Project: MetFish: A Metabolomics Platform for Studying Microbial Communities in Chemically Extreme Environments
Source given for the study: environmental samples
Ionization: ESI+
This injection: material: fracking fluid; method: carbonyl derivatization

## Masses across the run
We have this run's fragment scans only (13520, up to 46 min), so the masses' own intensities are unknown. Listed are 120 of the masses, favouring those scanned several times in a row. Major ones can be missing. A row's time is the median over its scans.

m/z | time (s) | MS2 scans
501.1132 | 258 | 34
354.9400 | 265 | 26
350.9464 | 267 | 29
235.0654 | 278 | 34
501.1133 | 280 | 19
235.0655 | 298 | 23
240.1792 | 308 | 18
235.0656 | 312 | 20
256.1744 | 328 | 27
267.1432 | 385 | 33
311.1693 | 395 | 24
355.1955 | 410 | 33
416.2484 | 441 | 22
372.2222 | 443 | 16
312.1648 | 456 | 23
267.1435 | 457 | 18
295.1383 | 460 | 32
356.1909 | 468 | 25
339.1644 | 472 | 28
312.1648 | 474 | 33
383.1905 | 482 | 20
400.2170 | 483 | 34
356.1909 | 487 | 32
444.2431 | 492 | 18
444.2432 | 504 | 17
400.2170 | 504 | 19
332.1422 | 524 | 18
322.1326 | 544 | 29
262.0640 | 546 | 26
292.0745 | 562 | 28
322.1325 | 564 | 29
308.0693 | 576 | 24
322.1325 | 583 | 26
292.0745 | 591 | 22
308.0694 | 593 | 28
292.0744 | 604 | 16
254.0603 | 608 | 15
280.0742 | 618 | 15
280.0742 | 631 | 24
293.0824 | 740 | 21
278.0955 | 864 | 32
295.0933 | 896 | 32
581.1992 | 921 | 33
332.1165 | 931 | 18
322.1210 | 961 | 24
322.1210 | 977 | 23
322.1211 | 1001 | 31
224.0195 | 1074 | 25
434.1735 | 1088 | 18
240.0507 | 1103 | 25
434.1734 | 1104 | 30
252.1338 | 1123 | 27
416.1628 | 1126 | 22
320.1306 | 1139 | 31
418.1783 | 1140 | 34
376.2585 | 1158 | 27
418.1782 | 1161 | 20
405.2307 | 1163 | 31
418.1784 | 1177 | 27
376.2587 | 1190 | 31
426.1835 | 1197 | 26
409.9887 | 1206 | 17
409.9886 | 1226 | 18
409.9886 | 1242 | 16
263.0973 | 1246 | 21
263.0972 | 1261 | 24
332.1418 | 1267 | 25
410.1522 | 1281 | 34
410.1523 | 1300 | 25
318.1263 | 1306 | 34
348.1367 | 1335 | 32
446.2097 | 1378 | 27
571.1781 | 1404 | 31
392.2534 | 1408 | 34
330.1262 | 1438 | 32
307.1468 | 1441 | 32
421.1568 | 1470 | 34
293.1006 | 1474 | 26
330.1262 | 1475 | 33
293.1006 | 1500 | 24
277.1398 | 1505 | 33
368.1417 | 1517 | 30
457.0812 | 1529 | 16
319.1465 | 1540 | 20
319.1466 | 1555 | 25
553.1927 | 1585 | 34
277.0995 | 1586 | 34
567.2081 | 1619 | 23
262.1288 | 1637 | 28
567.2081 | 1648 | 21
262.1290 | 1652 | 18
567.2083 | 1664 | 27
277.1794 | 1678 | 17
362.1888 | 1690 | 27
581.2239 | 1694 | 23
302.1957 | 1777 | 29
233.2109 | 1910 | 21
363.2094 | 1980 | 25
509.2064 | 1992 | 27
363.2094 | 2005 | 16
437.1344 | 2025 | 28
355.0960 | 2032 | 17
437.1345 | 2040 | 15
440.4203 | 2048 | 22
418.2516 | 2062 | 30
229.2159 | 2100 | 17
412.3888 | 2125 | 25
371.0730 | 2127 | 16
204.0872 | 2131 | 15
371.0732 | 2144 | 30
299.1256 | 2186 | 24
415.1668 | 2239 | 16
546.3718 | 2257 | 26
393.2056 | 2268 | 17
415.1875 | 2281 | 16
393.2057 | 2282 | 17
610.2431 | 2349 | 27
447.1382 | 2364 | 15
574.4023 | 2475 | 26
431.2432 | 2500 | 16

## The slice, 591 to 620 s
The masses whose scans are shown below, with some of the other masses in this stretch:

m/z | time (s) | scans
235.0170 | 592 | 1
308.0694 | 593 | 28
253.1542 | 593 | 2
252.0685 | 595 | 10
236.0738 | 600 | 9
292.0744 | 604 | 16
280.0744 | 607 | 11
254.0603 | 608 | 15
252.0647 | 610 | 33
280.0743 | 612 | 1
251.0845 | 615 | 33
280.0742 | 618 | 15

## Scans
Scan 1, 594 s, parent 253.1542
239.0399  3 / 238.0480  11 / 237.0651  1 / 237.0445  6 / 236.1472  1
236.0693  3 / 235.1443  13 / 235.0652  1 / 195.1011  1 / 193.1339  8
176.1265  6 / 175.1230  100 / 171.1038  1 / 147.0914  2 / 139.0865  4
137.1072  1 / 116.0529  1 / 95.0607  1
Ion C13H21N2O3+, likely [M+H]+ of C13H20N2O3; structure open.
Peak formulas, by exact mass: 175.1230 C11H15N2+ (loss of C2H6O3); 193.1339 C11H17N2O+ (loss of C2H4O2); 235.1443 C13H19N2O2+ (loss of H2O)

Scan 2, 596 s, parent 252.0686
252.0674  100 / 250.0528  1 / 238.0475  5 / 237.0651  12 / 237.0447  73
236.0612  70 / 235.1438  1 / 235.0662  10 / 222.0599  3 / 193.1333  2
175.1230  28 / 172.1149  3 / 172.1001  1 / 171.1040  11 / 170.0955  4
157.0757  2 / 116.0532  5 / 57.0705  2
Ion C12H14NO3S+, likely [M+H]+ of C12H13NO3S; structure open.

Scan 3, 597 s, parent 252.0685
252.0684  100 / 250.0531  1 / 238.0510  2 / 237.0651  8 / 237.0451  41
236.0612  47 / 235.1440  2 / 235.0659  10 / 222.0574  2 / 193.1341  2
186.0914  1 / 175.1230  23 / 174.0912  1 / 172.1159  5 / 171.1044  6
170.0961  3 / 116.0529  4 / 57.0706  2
Ion C12H14NO3S+, likely [M+H]+ of C12H13NO3S; structure open.

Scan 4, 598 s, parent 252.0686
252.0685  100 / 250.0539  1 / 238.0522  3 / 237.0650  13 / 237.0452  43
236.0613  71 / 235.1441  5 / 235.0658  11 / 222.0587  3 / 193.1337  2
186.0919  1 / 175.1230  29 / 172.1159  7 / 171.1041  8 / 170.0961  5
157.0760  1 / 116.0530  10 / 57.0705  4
Ion C12H14NO3S+, likely [M+H]+ of C12H13NO3S; structure open.

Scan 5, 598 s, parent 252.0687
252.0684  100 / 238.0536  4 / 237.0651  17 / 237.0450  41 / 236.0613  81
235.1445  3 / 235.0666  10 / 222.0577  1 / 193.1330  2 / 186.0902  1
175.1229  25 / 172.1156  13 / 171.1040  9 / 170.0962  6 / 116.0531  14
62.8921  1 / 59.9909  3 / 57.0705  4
Ion C12H14NO3S+, likely [M+H]+ of C12H13NO3S; structure open.

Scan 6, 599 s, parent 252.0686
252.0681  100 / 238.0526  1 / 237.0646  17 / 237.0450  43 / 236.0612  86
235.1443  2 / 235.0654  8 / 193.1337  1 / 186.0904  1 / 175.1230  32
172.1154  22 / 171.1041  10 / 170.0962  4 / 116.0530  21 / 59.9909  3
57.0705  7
Ion C12H14NO3S+, likely [M+H]+ of C12H13NO3S; structure open.

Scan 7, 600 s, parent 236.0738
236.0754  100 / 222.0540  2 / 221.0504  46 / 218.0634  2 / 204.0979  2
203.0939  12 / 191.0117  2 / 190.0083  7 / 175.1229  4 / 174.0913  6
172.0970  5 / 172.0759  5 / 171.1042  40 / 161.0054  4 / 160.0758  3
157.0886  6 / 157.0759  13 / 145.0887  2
Tentatively 5-(dimethylamino)naphthalene-1-sulfinic acid, CN(C)c1cccc2c(S(=O)O)cccc12 or a related isomer (C12H13NO2S, [M+H]+).
Peak formulas, by exact mass: 160.0758 C10H10NO+ (loss of C2H4OS); 161.0054 C9H5OS+ (loss of C3H9NO); 172.0759 C11H10NO+ (loss of CH4OS); 218.0634 C12H12NOS+ (loss of H2O)
Possible structures for C12H13NO2S [M+H]+ (probability): 5-(dimethylamino)naphthalene-1-sulfinic acid, CN(C)c1cccc2c(S(=O)O)cccc12: 32%; something else: 68%

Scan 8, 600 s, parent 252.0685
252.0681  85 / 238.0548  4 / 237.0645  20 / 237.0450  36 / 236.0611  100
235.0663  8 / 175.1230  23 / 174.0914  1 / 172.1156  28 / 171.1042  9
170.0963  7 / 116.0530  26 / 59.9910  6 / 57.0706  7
Ion C12H14NO3S+, likely [M+H]+ of C12H13NO3S; structure open.

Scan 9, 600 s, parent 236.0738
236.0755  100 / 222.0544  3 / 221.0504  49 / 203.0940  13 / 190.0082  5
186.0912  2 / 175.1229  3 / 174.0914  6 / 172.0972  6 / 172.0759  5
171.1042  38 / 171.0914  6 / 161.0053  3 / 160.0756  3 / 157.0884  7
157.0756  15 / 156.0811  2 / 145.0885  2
Tentatively 5-(dimethylamino)naphthalene-1-sulfinic acid, CN(C)c1cccc2c(S(=O)O)cccc12 or a related isomer (C12H13NO2S, [M+H]+).
Peak formulas, by exact mass: 156.0811 C11H10N+ (loss of CH4O2S); 160.0756 C10H10NO+ (loss of C2H4OS); 161.0053 C9H5OS+ (loss of C3H9NO); 172.0759 C11H10NO+ (loss of CH4OS); 186.0912 C12H12NO+ (loss of H2OS)
Possible structures for C12H13NO2S [M+H]+ (probability): 5-(dimethylamino)naphthalene-1-sulfinic acid, CN(C)c1cccc2c(S(=O)O)cccc12: 27%; something else: 73%

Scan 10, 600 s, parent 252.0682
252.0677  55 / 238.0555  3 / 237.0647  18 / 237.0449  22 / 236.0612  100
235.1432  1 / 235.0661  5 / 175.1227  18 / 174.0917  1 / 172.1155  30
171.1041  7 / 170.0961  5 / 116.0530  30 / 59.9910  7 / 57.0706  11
The ion is C12H14NO3S+. A better scan would help confirm this.

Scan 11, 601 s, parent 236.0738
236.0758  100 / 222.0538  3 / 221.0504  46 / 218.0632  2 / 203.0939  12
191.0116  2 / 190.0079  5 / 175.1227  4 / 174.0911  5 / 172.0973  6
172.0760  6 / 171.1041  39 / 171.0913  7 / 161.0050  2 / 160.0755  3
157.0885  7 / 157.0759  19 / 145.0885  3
Tentatively 5-(dimethylamino)naphthalene-1-sulfinic acid, CN(C)c1cccc2c(S(=O)O)cccc12 or a related isomer (C12H13NO2S, [M+H]+).
Peak formulas, by exact mass: 160.0755 C10H10NO+ (loss of C2H4OS); 161.0050 C9H5OS+ (loss of C3H9NO); 172.0760 C11H10NO+ (loss of CH4OS)
Possible structures for C12H13NO2S [M+H]+ (probability): 5-(dimethylamino)naphthalene-1-sulfinic acid, CN(C)c1cccc2c(S(=O)O)cccc12: 26%; something else: 74%

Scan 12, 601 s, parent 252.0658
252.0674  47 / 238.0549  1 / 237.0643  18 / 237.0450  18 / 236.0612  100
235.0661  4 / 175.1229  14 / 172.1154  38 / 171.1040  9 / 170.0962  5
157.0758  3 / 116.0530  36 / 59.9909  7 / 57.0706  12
Tentative composition C12H14NO3S+. A better scan would help confirm this.

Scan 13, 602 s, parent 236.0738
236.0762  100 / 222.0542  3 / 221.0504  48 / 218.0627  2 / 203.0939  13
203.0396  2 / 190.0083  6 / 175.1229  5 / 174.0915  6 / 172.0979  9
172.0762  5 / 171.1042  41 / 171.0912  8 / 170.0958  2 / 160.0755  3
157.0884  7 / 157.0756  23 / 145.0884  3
Tentatively 5-(dimethylamino)naphthalene-1-sulfinic acid, CN(C)c1cccc2c(S(=O)O)cccc12 or a related isomer (C12H13NO2S, [M+H]+).
Peak formulas, by exact mass: 160.0755 C10H10NO+ (loss of C2H4OS); 172.0762 C11H10NO+ (loss of CH4OS); 218.0627 C12H12NOS+ (loss of H2O)
Possible structures for C12H13NO2S [M+H]+ (probability): 5-(dimethylamino)naphthalene-1-sulfinic acid, CN(C)c1cccc2c(S(=O)O)cccc12: 27%; something else: 73%

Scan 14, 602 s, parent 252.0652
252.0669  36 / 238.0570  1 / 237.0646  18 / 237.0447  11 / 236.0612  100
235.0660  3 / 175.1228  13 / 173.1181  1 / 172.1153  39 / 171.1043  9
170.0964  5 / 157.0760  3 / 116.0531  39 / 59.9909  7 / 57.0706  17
Tentative composition C15H10NO3+. Another ion of the same compound would help confirm this.

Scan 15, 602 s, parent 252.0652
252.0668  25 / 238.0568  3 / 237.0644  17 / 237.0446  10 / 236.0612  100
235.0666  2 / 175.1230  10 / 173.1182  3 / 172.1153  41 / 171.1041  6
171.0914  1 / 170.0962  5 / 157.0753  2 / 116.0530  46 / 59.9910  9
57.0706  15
Tentative composition C15H10NO3+. Another ion of the same compound would help confirm this.

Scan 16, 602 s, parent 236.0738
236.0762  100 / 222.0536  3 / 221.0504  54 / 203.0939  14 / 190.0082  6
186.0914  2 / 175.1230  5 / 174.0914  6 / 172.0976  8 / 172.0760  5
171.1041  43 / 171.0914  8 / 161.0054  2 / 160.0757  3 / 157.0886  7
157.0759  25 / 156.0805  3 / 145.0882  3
Tentatively 5-(dimethylamino)naphthalene-1-sulfinic acid, CN(C)c1cccc2c(S(=O)O)cccc12 or a related isomer (C12H13NO2S, [M+H]+).
Peak formulas, by exact mass: 156.0805 C11H10N+ (loss of CH4O2S); 160.0757 C10H10NO+ (loss of C2H4OS); 161.0054 C9H5OS+ (loss of C3H9NO); 172.0760 C11H10NO+ (loss of CH4OS)
Possible structures for C12H13NO2S [M+H]+ (probability): 5-(dimethylamino)naphthalene-1-sulfinic acid, CN(C)c1cccc2c(S(=O)O)cccc12: 27%; something else: 73%

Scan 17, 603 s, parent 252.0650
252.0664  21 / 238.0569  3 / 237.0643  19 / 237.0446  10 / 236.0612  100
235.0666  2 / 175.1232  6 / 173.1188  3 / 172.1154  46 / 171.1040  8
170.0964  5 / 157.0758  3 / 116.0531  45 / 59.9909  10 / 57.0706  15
Tentative composition C15H10NO3+. Another ion of the same compound would help confirm this.

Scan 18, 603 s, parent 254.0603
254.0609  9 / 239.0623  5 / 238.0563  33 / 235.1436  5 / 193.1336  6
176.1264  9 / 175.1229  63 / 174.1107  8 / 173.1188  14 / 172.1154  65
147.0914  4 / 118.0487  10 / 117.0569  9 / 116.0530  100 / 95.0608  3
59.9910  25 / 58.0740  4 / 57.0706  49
Small ions: 118.0487 C4H8NO3+, 57.0706 C4H9+. Formula: undetermined. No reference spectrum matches.

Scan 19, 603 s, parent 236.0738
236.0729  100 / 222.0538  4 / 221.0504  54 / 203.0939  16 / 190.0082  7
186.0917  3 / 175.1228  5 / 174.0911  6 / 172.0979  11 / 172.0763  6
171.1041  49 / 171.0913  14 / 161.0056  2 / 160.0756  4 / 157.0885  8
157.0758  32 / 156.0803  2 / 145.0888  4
Tentatively 5-(dimethylamino)naphthalene-1-sulfinic acid, CN(C)c1cccc2c(S(=O)O)cccc12 or a related isomer (C12H13NO2S, [M+H]+).
Peak formulas, by exact mass: 156.0803 C11H10N+ (loss of CH4O2S); 160.0756 C10H10NO+ (loss of C2H4OS); 161.0056 C9H5OS+ (loss of C3H9NO); 172.0763 C11H10NO+ (loss of CH4OS); 186.0917 C12H12NO+ (loss of H2OS)
Possible structures for C12H13NO2S [M+H]+ (probability): 5-(dimethylamino)naphthalene-1-sulfinic acid, CN(C)c1cccc2c(S(=O)O)cccc12: 26%; something else: 74%

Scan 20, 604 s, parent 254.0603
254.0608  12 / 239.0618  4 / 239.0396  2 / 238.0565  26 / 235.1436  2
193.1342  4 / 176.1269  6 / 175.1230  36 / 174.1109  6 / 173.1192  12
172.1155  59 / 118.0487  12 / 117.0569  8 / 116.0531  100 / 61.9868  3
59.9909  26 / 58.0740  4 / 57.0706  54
Small ions: 118.0487 C4H8NO3+, 57.0706 C4H9+. Formula: undetermined. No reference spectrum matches.

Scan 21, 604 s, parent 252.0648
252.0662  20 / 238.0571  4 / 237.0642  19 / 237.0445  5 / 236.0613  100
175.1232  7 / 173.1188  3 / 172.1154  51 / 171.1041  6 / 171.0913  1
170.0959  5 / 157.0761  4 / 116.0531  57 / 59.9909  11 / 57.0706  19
Tentative composition C15H10NO3+. Another ion of the same compound would help confirm this.

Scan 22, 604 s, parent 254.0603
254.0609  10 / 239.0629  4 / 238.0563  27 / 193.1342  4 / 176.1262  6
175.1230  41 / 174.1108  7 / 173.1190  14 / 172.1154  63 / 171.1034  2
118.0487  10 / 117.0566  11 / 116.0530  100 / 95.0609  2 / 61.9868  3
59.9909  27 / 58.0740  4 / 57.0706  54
Small ions: 118.0487 C4H8NO3+, 57.0706 C4H9+. Formula: undetermined. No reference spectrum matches.

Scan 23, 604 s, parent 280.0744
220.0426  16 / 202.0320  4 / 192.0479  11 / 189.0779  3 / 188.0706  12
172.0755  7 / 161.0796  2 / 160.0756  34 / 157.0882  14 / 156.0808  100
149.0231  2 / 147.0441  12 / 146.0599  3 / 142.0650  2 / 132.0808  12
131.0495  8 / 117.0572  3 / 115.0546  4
Tentative composition C12H14N3O3S+.
Peak formulas, by exact mass: 131.0495 C9H7O+; 132.0808 C9H10N+; 147.0441 C9H7O2+; 156.0808 C11H10N+; 160.0756 C10H10NO+; 172.0755 C11H10NO+; 188.0706 C11H10NO2+ (loss of CH4N2OS); 192.0479 C10H10NOS+ (loss of C2H4N2O2); 220.0426 C11H10NO2S+ (loss of CH4N2O)

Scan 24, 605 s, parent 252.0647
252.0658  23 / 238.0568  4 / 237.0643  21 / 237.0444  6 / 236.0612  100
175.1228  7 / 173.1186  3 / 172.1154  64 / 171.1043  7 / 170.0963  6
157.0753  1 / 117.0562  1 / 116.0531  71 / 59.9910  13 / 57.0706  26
Tentative composition C15H10NO3+. Another ion of the same compound would help confirm this.

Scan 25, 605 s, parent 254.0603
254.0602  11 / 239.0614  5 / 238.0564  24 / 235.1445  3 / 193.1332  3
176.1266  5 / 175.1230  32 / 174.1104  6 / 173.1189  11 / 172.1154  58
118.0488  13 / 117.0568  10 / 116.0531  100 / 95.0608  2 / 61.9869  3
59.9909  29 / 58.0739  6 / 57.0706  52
Small ions: 118.0488 C4H8NO3+, 57.0706 C4H9+. Formula: undetermined. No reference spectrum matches.

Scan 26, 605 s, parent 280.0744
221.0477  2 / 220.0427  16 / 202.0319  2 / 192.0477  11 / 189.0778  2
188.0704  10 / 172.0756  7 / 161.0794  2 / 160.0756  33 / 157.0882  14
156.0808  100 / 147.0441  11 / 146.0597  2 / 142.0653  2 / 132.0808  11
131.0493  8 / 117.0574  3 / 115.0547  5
Tentative composition C12H14N3O3S+.
Peak formulas, by exact mass: 115.0547 C9H7+; 131.0493 C9H7O+; 132.0808 C9H10N+; 147.0441 C9H7O2+; 156.0808 C11H10N+; 160.0756 C10H10NO+; 172.0756 C11H10NO+; 188.0704 C11H10NO2+ (loss of CH4N2OS); 192.0477 C10H10NOS+ (loss of C2H4N2O2); 220.0427 C11H10NO2S+ (loss of CH4N2O)

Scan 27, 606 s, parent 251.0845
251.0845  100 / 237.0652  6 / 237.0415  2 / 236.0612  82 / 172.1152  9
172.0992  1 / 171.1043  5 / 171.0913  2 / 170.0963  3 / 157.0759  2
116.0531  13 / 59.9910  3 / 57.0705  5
Likely Dansylamide, CN(C)c1cccc2c(S(N)(=O)=O)cccc12 (C12H14N2O2S, [M+H]+). Likely class: Naphthalenes.
Peak formulas, by exact mass: 57.0705 C4H9+; 116.0531 C5H10NS+; 251.0845 C12H15N2O2S+ (precursor)
Possible structures for C12H14N2O2S [M+H]+ (probability): Dansylamide, CN(C)c1cccc2c(S(N)(=O)=O)cccc12: 75%; something else: 25%

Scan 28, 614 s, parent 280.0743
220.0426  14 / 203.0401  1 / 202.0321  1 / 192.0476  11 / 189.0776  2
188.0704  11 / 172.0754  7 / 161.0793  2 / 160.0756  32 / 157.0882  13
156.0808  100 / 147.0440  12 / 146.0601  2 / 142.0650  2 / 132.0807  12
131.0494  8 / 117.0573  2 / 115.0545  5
Tentative composition C12H14N3O3S+.
Peak formulas, by exact mass: 115.0545 C9H7+; 131.0494 C9H7O+; 132.0807 C9H10N+; 147.0440 C9H7O2+; 156.0808 C11H10N+; 160.0756 C10H10NO+; 172.0754 C11H10NO+; 188.0704 C11H10NO2+ (loss of CH4N2OS); 192.0476 C10H10NOS+ (loss of C2H4N2O2); 220.0426 C11H10NO2S+ (loss of CH4N2O)

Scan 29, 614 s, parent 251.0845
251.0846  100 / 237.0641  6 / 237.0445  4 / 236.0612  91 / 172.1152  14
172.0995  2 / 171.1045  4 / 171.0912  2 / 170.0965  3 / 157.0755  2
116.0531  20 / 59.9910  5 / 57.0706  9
Dansylamide, CN(C)c1cccc2c(S(N)(=O)=O)cccc12; C12H14N2O2S, [M+H]+. No standard was run.
Peak formulas, by exact mass: 57.0706 C4H9+; 59.9910 CH2NS+; 116.0531 C5H10NS+; 251.0846 C12H15N2O2S+ (precursor)
Possible structures for C12H14N2O2S [M+H]+ (probability): Dansylamide, CN(C)c1cccc2c(S(N)(=O)=O)cccc12: 91%; something else: 9%

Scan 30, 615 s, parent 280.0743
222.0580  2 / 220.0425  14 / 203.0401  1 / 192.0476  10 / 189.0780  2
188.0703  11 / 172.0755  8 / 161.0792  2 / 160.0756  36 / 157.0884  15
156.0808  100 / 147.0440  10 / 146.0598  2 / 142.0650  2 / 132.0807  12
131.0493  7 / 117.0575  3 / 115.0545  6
Tentative composition C12H14N3O3S+.
Peak formulas, by exact mass: 115.0545 C9H7+; 131.0493 C9H7O+; 132.0807 C9H10N+; 147.0440 C9H7O2+; 156.0808 C11H10N+; 160.0756 C10H10NO+; 172.0755 C11H10NO+; 188.0703 C11H10NO2+ (loss of CH4N2OS); 192.0476 C10H10NOS+ (loss of C2H4N2O2); 220.0425 C11H10NO2S+ (loss of CH4N2O)

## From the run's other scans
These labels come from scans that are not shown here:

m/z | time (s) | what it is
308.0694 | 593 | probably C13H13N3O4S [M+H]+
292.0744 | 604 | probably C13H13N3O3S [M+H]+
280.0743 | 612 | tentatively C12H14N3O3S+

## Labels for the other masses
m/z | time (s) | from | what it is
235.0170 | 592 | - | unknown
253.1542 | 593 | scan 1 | probably C13H20N2O3 [M+H]+
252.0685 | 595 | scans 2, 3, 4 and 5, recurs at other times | probably C12H13NO3S [M+H]+ (perhaps background, or a peak's tail)
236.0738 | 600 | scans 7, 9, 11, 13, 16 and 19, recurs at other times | tentatively 5-(dimethylamino)naphthalene-1-sulfinic acid or an isomer, C12H13NO2S [M+H]+ (perhaps background, or a peak's tail)
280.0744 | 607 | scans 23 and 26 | tentatively C12H14N3O3S+
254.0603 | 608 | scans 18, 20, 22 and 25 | unknown
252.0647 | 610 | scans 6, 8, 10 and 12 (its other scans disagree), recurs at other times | probably C12H13NO3S [M+H]+ (perhaps background, or a peak's tail)
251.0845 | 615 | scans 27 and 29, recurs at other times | likely Dansylamide, C12H14N2O2S [M+H]+ (perhaps background, or a peak's tail)
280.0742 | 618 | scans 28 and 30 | tentatively C12H14N3O3S+